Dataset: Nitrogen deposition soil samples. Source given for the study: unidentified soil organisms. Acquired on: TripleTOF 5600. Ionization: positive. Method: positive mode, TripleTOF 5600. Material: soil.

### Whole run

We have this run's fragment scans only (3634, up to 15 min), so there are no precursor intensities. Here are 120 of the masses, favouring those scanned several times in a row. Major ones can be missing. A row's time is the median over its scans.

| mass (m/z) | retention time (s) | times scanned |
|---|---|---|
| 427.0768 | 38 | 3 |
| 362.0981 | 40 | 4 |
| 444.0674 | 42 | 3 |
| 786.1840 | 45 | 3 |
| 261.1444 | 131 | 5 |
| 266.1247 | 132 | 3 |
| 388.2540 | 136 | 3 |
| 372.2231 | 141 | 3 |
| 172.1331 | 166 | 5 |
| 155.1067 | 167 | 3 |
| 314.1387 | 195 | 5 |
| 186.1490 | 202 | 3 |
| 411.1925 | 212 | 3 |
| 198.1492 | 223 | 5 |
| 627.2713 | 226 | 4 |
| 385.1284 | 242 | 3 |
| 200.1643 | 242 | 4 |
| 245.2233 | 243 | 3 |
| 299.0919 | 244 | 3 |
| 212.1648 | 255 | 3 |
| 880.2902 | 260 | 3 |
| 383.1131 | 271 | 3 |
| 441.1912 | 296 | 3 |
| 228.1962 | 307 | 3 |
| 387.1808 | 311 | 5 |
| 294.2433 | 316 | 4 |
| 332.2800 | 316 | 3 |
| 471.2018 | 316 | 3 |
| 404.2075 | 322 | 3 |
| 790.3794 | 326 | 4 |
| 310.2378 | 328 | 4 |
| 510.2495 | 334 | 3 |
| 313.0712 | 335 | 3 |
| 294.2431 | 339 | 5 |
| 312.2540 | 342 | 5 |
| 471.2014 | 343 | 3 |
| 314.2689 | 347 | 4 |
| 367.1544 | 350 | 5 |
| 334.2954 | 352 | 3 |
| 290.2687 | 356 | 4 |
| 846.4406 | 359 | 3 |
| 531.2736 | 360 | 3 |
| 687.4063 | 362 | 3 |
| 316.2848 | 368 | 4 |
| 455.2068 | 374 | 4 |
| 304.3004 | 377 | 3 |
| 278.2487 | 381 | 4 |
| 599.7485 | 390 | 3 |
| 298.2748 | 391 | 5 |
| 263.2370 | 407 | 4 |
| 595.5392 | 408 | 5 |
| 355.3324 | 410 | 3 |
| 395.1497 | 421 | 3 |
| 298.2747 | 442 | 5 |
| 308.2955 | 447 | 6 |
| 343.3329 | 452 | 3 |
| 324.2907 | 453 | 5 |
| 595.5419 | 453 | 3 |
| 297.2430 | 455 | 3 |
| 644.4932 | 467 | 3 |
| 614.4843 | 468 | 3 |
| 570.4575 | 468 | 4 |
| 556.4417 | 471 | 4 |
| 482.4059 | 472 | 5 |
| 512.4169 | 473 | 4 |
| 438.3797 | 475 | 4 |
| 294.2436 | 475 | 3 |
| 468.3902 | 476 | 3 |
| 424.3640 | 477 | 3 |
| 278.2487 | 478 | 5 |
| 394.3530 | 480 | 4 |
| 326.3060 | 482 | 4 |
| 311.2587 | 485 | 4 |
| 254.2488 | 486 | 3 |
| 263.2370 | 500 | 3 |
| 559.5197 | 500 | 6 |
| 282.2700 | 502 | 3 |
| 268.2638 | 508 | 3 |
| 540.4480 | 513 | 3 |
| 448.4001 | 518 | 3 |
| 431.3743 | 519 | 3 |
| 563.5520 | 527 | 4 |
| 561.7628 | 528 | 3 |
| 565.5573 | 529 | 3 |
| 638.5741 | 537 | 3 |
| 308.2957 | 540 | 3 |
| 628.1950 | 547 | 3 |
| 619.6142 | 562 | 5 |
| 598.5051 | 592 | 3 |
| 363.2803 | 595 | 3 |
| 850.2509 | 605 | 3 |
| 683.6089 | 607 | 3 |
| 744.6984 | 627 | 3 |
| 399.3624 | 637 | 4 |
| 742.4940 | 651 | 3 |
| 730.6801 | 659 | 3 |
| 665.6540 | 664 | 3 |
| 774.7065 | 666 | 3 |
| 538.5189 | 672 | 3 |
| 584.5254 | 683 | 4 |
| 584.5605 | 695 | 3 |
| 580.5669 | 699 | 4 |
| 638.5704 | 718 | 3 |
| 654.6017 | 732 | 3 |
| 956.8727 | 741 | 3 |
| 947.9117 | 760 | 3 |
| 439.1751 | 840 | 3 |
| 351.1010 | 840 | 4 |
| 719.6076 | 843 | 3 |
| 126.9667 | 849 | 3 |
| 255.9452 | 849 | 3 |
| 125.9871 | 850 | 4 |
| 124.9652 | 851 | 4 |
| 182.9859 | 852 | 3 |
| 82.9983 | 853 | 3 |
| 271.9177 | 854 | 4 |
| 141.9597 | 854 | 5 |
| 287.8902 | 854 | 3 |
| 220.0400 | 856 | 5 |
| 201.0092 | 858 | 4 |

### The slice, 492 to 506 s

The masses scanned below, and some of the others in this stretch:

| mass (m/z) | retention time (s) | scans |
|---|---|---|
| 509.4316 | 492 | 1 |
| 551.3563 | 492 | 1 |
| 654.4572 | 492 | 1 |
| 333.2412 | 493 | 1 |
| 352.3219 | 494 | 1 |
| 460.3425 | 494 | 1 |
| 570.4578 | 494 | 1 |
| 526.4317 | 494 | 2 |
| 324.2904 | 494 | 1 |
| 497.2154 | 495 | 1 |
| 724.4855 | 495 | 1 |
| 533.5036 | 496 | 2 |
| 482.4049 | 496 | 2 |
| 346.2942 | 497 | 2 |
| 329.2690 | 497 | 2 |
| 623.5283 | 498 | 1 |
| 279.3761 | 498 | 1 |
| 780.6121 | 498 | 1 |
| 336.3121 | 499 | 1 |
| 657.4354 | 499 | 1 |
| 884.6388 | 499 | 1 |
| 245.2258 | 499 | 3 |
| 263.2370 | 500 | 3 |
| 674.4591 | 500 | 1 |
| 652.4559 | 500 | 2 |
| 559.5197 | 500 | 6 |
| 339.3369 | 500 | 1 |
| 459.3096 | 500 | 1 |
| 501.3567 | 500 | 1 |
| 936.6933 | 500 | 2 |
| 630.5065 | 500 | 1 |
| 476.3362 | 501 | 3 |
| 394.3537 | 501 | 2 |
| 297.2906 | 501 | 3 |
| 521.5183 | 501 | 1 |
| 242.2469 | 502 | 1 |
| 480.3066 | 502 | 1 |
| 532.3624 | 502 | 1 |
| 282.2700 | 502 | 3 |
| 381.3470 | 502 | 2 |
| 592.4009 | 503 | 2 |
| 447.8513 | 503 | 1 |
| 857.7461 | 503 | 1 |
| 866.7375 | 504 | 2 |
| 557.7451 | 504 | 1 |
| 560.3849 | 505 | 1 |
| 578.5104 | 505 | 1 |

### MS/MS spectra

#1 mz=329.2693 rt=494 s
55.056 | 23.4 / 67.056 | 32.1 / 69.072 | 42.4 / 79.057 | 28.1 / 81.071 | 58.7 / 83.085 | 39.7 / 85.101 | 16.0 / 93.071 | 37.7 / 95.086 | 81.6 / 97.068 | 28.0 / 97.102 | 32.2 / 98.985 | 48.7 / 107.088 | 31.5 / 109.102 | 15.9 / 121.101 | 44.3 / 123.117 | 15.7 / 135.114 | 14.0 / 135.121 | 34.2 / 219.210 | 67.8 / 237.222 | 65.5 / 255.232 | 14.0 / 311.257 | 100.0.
A weak lead: MG 16:1, C19H36O4, [M+H]+. Estimated probability 0.66.
Assigned peaks: 67.056 C5H7+; 81.071 C6H9+; 83.085 C6H11+; 85.101 C6H13+; 93.071 C7H9+; 95.086 C7H11+; 97.102 C7H13+; 109.102 C8H13+; 121.101 C9H13+; 123.117 C9H15+; 219.210 C16H27+; 237.222 C16H29O+ (C3H8O3 lost); 255.232 C16H31O2+ (C3H6O2 lost); 311.257 C19H35O3+ (H2O lost)

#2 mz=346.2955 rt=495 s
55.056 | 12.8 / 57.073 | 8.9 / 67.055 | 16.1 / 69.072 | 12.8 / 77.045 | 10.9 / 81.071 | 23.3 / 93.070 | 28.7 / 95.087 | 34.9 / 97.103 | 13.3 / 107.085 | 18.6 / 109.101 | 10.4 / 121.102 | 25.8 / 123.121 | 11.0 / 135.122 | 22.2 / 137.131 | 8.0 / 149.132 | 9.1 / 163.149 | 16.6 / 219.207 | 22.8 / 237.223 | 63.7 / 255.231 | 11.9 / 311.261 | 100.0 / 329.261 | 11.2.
Comes out with scan 1, and the two masses fit one molecule, C19H36O4, as [M+H]+ there and [M+NH4]+ here. The ion is then C19H40NO4+.
Assigned peaks: 55.056 C4H7+; 67.055 C5H7+; 69.072 C5H9+; 81.071 C6H9+; 93.070 C7H9+; 95.087 C7H11+; 97.103 C7H13+; 107.085 C8H11+; 109.101 C8H13+; 121.102 C9H13+; 149.132 C11H17+; 163.149 C12H19+; 237.223 C16H29O+; 255.231 C16H31O2+ (C3H9NO2 lost); 311.261 C19H35O3+ (H2O + NH3 lost)

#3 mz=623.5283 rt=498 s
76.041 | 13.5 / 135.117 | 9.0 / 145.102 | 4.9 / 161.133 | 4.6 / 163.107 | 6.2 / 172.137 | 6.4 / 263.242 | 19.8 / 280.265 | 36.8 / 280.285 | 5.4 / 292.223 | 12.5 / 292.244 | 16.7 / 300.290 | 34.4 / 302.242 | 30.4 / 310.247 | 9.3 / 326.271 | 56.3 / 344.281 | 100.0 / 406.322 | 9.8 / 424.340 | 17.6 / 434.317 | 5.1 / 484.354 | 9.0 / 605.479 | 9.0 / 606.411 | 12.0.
Small ions: 163.107 C6H15N2O3+, 76.041 C2H6NO2+.

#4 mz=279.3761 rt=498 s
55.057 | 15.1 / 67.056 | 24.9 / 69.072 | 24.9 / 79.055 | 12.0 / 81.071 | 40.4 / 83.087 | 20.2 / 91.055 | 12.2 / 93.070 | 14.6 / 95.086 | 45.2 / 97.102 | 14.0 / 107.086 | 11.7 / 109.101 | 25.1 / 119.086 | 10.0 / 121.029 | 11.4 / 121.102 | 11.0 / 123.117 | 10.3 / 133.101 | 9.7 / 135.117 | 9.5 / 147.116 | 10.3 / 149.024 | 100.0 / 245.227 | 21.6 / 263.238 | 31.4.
Small ions: 79.055 C6H7+, 69.072 C5H9+.

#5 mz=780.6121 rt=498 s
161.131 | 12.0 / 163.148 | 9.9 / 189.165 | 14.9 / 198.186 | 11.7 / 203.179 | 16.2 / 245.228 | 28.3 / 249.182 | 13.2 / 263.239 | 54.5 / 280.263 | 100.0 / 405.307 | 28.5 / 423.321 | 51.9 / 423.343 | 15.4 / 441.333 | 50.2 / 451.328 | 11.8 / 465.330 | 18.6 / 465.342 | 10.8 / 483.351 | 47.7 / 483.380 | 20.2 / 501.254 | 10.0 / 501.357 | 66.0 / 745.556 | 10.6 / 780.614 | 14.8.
No confident match or formula.

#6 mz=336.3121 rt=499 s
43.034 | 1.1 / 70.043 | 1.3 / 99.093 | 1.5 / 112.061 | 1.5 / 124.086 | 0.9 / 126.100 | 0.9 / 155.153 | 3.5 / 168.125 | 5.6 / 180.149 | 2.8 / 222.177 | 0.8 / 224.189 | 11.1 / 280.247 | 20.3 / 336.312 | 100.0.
Ion formula C19H38N5+; adduct and structure open. Estimated probability 1.00.
Assigned peaks: 99.093 C5H11N2+; 124.086 C6H10N3+; 155.153 C9H19N2+; 168.125 C7H14N5+; 180.149 C10H18N3+; 224.189 C11H22N5+; 336.312 C19H38N5+ (precursor)

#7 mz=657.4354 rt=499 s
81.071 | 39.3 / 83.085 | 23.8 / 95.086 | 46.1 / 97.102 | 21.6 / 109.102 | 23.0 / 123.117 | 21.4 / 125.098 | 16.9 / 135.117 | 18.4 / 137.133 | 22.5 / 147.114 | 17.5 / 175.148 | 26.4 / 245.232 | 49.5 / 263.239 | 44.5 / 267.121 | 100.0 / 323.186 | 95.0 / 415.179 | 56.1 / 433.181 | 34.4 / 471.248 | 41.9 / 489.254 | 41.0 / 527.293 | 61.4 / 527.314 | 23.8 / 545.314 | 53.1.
Ion formula C39H61O8+; adduct and structure open. Another ion of the same compound would help confirm this. Estimated probability 0.90.
Assigned peaks: 81.071 C6H9+; 83.085 C6H11+; 95.086 C7H11+; 97.102 C7H13+; 109.102 C8H13+; 123.117 C9H15+; 125.098 C8H13O+; 135.117 C10H15+; 137.133 C10H17+; 175.148 C13H19+; 263.239 C18H31O+; 267.121 C14H19O5+; 323.186 C18H27O5+; 415.179 C23H27O7+; 545.314 C31H45O8+

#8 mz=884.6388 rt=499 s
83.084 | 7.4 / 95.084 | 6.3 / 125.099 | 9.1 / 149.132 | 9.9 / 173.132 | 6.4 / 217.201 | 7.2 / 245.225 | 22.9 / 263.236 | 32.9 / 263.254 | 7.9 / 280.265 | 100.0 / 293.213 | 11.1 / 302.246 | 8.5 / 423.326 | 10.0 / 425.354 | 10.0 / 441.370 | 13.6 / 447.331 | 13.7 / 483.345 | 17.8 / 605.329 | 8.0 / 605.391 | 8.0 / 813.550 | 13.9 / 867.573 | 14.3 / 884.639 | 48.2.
Small ions: 83.084 C6H11+.

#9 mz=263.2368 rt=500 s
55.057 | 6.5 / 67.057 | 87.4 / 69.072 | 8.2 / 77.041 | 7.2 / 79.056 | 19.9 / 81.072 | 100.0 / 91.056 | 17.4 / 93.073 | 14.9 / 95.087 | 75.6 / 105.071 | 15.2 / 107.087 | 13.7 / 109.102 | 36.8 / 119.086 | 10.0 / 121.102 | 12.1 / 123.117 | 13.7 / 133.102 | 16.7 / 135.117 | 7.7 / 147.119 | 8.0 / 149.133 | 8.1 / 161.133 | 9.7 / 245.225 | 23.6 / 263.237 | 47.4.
Ion formula C18H31O+; adduct and structure open.

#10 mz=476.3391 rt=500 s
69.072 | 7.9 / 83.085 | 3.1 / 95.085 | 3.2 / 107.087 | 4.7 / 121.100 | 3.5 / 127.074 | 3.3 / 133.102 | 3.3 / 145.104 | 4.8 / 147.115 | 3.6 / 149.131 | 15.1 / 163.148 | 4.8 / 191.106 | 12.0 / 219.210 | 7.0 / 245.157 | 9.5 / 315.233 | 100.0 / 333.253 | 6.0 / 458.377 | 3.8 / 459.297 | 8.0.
Tentatively Chaxine B, CC(C)C(C)C=CC(C)C1CCC2C(=CC(=O)OC3(C)CCC(O)CC3=O)C(=O)CCC21C or a related isomer (C28H42O5, [M+NH4]+). Estimated probability 0.51.
Assigned peaks: 107.087 C8H11+; 163.148 C12H19+; 191.106 C12H15O2+; 219.210 C16H27+; 315.233 C21H31O2+
Chance of each structure for C28H42O5 [M+NH4]+: Chaxine B, CC(C)C(C)C=CC(C)C1CCC2C(=CC(=O)OC3(C)CCC(O)CC3=O)C(=O)CCC21C: 41%; CC(C)C(C)C=CC(C)C1CCC2C(=CC(=O)OC3CCC(C)(O)C(=O)C3)C(=O)CCC21C: 6%; something else: 53%

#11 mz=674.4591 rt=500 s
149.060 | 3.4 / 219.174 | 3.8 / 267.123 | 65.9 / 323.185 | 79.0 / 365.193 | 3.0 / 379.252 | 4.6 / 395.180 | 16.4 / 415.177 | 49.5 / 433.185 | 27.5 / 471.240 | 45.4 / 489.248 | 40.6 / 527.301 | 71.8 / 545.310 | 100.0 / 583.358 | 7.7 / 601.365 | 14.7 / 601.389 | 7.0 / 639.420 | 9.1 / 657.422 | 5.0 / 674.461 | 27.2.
[M+NH4]+ of C39H60O8, probably CC(C)(C)c1cc(CCC(=O)OCC(CO)(CO)COC(=O)CCc2cc(C(C)(C)C)c(O)c(C(C)(C)C)c2)cc(C(C)(C)C)c1O. Estimated probability 0.74.
Assigned peaks: 267.123 C14H19O5+; 323.185 C18H27O5+; 433.185 C23H29O8+; 489.248 C27H37O8+; 545.310 C31H45O8+; 674.461 C39H64NO8+ (precursor)
Chance of each structure for C39H60O8 [M+NH4]+: CC(C)(C)c1cc(CCC(=O)OCC(CO)(CO)COC(=O)CCc2cc(C(C)(C)C)c(O)c(C(C)(C)C)c2)cc(C(C)(C)C)c1O: 74%; something else: 26%

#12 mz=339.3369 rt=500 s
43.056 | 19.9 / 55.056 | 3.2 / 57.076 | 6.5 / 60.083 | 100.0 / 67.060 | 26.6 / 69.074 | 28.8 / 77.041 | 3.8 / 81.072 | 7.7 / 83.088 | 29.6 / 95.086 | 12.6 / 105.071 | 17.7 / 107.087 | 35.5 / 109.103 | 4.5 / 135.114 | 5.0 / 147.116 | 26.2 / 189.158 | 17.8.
Best ion formula, uncertain: C21H43N2O+. A better scan would help confirm this. Some main peaks are unassigned, so the spectrum may be mixed.

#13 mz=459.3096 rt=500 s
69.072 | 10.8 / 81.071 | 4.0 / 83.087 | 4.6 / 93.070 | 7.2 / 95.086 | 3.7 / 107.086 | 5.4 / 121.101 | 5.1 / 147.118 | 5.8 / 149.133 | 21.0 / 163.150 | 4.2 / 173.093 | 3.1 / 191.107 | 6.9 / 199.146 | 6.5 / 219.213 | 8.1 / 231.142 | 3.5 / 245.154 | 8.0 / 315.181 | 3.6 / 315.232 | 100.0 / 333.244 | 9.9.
Appears at about the same time as scan 10, and together they fit one molecule, C28H42O5, as [M+NH4]+ there and [M+H]+ here. Tentatively Chaxine B, CC(C)C(C)C=CC(C)C1CCC2C(=CC(=O)OC3(C)CCC(O)CC3=O)C(=O)CCC21C or a related isomer (C28H42O5, [M+H]+). Estimated probability 0.50.
Assigned peaks: 83.087 C6H11+; 93.070 C7H9+; 107.086 C8H11+; 121.101 C9H13+; 147.118 C11H15+; 149.133 C11H17+; 163.150 C12H19+; 191.107 C12H15O2+; 219.213 C16H27+; 245.154 C16H21O2+; 315.232 C21H31O2+; 333.244 C21H33O3+
Chance of each structure for C28H42O5 [M+H]+: Chaxine B, CC(C)C(C)C=CC(C)C1CCC2C(=CC(=O)OC3(C)CCC(O)CC3=O)C(=O)CCC21C: 41%; CC(C)C(C)C=CC(C)C1CCC2C(=CC(=O)OC3CCC(C)(O)C(=O)C3)C(=O)CCC21C: 16%; something else: 43%

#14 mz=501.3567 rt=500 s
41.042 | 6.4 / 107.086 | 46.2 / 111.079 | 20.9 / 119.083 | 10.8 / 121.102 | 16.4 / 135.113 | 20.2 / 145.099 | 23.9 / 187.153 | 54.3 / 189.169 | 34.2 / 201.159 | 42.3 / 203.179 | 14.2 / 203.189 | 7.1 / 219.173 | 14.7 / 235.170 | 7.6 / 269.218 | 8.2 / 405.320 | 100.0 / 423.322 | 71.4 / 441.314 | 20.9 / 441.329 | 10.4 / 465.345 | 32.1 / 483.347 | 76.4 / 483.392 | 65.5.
Best ion formula, uncertain: C31H49O5+.

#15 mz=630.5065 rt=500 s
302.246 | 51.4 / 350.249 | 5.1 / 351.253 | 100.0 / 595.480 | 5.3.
Best ion formula, uncertain: C32H70NO10+. What was isolated is the M+2 isotope of that ion.

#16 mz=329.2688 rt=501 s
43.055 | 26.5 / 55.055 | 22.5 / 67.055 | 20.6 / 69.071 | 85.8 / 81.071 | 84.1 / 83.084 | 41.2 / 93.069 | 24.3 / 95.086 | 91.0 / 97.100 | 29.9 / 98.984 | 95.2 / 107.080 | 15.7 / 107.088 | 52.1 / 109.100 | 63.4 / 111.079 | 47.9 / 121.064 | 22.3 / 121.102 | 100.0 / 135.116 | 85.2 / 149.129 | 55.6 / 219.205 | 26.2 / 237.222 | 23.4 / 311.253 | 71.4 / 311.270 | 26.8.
Lipid MG 16:1 (C19H36O4, [M+H]+); chains and positions are not fixed. Estimated probability 0.93.
Assigned peaks: 43.055 C3H7+; 55.055 C4H7+; 67.055 C5H7+; 69.071 C5H9+; 81.071 C6H9+; 93.069 C7H9+; 95.086 C7H11+; 97.100 C7H13+; 121.064 C8H9O+; 121.102 C9H13+; 135.116 C10H15+; 237.222 C16H29O+ (C3H8O3 lost)

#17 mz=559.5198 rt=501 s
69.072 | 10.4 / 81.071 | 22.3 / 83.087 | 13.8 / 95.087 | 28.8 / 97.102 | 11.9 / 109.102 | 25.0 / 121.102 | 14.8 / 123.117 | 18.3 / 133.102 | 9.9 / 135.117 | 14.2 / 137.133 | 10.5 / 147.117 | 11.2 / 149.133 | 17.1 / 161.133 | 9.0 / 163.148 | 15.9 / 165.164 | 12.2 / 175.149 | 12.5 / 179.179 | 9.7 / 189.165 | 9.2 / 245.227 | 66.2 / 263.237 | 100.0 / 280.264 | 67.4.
Ion formula C36H67N2O2+; adduct and structure open. Estimated probability 0.97.
Assigned peaks: 81.071 C6H9+; 83.087 C6H11+; 95.087 C7H11+; 97.102 C7H13+; 109.102 C8H13+; 121.102 C9H13+; 123.117 C9H15+; 133.102 C10H13+; 135.117 C10H15+; 137.133 C10H17+; 147.117 C11H15+; 149.133 C11H17+; 161.133 C12H17+; 163.148 C12H19+; 165.164 C12H21+; 175.149 C13H19+; 179.179 C13H23+; 189.165 C14H21+; 245.227 C18H29+; 263.237 C18H31O+; 280.264 C18H34NO+

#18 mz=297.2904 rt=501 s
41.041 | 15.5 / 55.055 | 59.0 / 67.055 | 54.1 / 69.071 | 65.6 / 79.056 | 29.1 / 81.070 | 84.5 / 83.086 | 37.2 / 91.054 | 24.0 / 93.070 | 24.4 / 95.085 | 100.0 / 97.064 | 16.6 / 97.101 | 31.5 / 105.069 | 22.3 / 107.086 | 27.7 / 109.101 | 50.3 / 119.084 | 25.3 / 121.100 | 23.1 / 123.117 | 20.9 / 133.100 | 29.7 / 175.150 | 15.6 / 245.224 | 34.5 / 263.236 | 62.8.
Best ion formula, uncertain: C18H37N2O+. Another ion of the same compound would help confirm this. Estimated probability 0.90.
Assigned peaks: 55.055 C4H7+; 67.055 C5H7+; 69.071 C5H9+; 79.056 C6H7+; 81.070 C6H9+; 83.086 C6H11+; 91.054 C7H7+; 93.070 C7H9+; 95.085 C7H11+; 97.064 C6H9O+; 97.101 C7H13+; 105.069 C8H9+; 107.086 C8H11+; 109.101 C8H13+; 123.117 C9H15+; 133.100 C10H13+

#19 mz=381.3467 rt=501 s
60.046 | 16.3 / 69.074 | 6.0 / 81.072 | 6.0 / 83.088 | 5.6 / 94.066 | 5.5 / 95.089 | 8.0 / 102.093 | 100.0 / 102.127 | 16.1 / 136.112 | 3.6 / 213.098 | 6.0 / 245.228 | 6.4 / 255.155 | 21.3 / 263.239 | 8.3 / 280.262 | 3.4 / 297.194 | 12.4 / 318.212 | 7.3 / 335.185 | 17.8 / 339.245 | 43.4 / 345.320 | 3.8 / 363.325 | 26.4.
Small ions: 102.127 C6H16N+, 94.066 C6H8N+, 60.046 C2H6NO+.

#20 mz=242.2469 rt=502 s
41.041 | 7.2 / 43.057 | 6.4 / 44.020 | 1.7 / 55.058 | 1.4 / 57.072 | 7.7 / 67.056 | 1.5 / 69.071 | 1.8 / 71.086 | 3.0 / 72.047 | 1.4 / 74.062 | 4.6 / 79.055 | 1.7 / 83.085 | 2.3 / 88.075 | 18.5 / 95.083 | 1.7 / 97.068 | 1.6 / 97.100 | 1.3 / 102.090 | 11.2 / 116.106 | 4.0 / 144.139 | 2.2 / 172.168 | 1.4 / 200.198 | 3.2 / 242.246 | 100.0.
C15H32NO+; most likely C15H31NO as [M+H]+. No structure assigned. A better scan would help confirm this. Estimated probability 0.76.
Assigned peaks: 69.071 C5H9+; 71.086 C5H11+; 79.055 C6H7+; 83.085 C6H11+; 88.075 C4H10NO+; 102.090 C5H12NO+; 116.106 C6H14NO+; 144.139 C8H18NO+ (C7H14 lost); 242.246 C15H32NO+ (precursor)
Chance of each structure for C15H31NO [M+H]+: Pentadecanamide, CCCCCCCCCCCCCCC(N)=O: 38%; something else: 62%

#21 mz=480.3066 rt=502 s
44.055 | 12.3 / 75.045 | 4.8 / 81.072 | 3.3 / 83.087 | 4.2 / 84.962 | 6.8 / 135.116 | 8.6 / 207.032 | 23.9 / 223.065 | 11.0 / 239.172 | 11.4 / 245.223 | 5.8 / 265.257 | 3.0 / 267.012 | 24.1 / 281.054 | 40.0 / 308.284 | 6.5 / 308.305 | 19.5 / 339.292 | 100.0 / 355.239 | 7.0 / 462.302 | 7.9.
LPE 18:1, C23H46NO7P, [M+H]+; lysophosphatidylethanolamine by its class-specific fragments.
Assigned peaks: 75.045 C3H7O2+; 83.087 C6H11+; 135.116 C10H15+; 339.292 C21H39O3+; 355.239 C20H36O3P+; 462.302 C23H45NO6P+ (H2O lost)

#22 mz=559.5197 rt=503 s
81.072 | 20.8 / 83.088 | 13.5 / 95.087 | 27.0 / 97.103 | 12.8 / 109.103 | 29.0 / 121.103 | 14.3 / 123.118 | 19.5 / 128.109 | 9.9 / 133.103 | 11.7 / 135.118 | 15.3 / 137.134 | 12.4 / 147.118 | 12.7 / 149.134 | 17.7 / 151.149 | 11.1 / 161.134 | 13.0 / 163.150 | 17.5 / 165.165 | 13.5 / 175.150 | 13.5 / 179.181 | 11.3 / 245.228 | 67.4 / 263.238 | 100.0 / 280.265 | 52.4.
Ion formula C36H67N2O2+; adduct and structure open. Estimated probability 0.97.
Assigned peaks: 97.103 C7H13+; 109.103 C8H13+; 121.103 C9H13+; 123.118 C9H15+; 128.109 C7H14NO+; 133.103 C10H13+; 135.118 C10H15+; 137.134 C10H17+; 147.118 C11H15+; 149.134 C11H17+; 151.149 C11H19+; 163.150 C12H19+; 165.165 C12H21+; 179.181 C13H23+; 245.228 C18H29+; 263.238 C18H31O+; 280.265 C18H34NO+

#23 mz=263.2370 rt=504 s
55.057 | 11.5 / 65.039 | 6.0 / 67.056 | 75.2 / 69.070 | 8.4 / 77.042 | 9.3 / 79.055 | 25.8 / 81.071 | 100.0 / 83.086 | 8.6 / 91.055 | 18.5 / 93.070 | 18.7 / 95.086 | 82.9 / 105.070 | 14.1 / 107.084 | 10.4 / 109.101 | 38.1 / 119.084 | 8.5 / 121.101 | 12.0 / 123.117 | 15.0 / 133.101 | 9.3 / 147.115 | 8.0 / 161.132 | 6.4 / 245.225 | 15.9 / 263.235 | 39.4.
Ion formula C18H31O+; adduct and structure open. Estimated probability 1.00.
Assigned peaks: 65.039 C5H5+; 67.056 C5H7+; 69.070 C5H9+; 79.055 C6H7+; 81.071 C6H9+; 83.086 C6H11+; 91.055 C7H7+; 93.070 C7H9+; 95.086 C7H11+; 105.070 C8H9+; 107.084 C8H11+; 109.101 C8H13+; 119.084 C9H11+; 121.101 C9H13+; 123.117 C9H15+; 133.101 C10H13+; 161.132 C12H17+; 245.225 C18H29+ (H2O lost); 263.235 C18H31O+ (precursor)

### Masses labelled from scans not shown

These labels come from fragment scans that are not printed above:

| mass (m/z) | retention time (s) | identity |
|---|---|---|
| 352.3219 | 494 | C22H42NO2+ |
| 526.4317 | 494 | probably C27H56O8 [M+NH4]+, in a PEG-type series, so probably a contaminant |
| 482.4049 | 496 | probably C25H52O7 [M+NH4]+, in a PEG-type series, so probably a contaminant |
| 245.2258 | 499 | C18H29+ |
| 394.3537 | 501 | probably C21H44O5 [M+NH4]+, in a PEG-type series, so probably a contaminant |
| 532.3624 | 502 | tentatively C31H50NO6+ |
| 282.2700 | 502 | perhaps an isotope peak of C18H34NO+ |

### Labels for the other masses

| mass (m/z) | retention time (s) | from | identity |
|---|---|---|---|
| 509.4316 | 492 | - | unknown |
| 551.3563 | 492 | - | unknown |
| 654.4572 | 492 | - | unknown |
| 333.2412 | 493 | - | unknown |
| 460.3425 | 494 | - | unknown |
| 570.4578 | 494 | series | likely a PEG-type polymer or detergent, in a series with steps of C2H4O |
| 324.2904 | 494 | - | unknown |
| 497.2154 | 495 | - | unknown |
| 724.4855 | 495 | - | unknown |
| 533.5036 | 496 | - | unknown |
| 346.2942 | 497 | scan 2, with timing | probably [M+NH4]+ of the molecule that gives 329.2690 (MG 16:1) |
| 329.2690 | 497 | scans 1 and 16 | MG 16:1, C19H36O4 [M+H]+ |
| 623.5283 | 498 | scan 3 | unknown |
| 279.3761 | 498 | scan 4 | unknown |
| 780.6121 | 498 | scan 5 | unknown |
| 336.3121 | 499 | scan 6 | C19H38N5+ |
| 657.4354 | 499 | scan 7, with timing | probably [M+H]+ of the molecule that gives 674.4591 (C39H60O8), usually a lab contaminant |
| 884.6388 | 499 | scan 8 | unknown |
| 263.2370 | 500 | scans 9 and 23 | probably C18H31O+ |
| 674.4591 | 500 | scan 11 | likely CC(C)(C)c1cc(CCC(=O)OCC(CO)(CO)COC(=O)CCc2cc(C(C)(C)C)c(O)c(C(C)(C)C)c2)cc(C(C)(C)C)c1O, C39H60O8 [M+NH4]+, usually a lab contaminant |
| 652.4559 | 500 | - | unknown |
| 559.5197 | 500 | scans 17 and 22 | C36H67N2O2+ |
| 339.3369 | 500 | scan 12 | tentatively C21H43N2O+ (the spectrum may be mixed) |
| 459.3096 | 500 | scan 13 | tentatively Chaxine B or an isomer, C28H42O5 [M+H]+ |
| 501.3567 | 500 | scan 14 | tentatively C31H49O5+ |
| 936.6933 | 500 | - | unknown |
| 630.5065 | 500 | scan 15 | perhaps an isotope peak of C32H70NO10+ |
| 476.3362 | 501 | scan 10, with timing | probably [M+NH4]+ of the molecule that gives 459.3096 (tentatively Chaxine B or an isomer) |
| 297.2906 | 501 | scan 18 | tentatively C18H37N2O+ |
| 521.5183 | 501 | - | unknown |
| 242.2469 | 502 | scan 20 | probably C15H31NO [M+H]+ |
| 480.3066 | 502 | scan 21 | LPE 18:1, C23H46NO7P [M+H]+ |
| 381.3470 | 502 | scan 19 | unknown |
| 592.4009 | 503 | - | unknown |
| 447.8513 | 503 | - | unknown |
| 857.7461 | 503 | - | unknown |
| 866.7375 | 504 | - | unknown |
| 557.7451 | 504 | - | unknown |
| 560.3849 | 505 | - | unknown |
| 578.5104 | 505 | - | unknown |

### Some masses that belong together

- At 497 s, 2 masses probably come from one molecule, MG 16:1 (C19H36O4): 329.2690 [M+H]+ and 346.2942 [M+NH4]+.
- At 500 s, 2 masses probably come from one molecule, likely CC(C)(C)c1cc(CCC(=O)OCC(CO)(CO)COC(=O)CCc2cc(C(C)(C)C)c(O)c(C(C)(C)C)c2)cc(C(C)(C)C)c1O (C39H60O8), usually a lab contaminant: 674.4591 [M+NH4]+ and 657.4354 [M+H]+.
- At 500 s, 2 masses probably come from one molecule, tentatively Chaxine B or an isomer (C28H42O5): 459.3096 [M+H]+ and 476.3362 [M+NH4]+.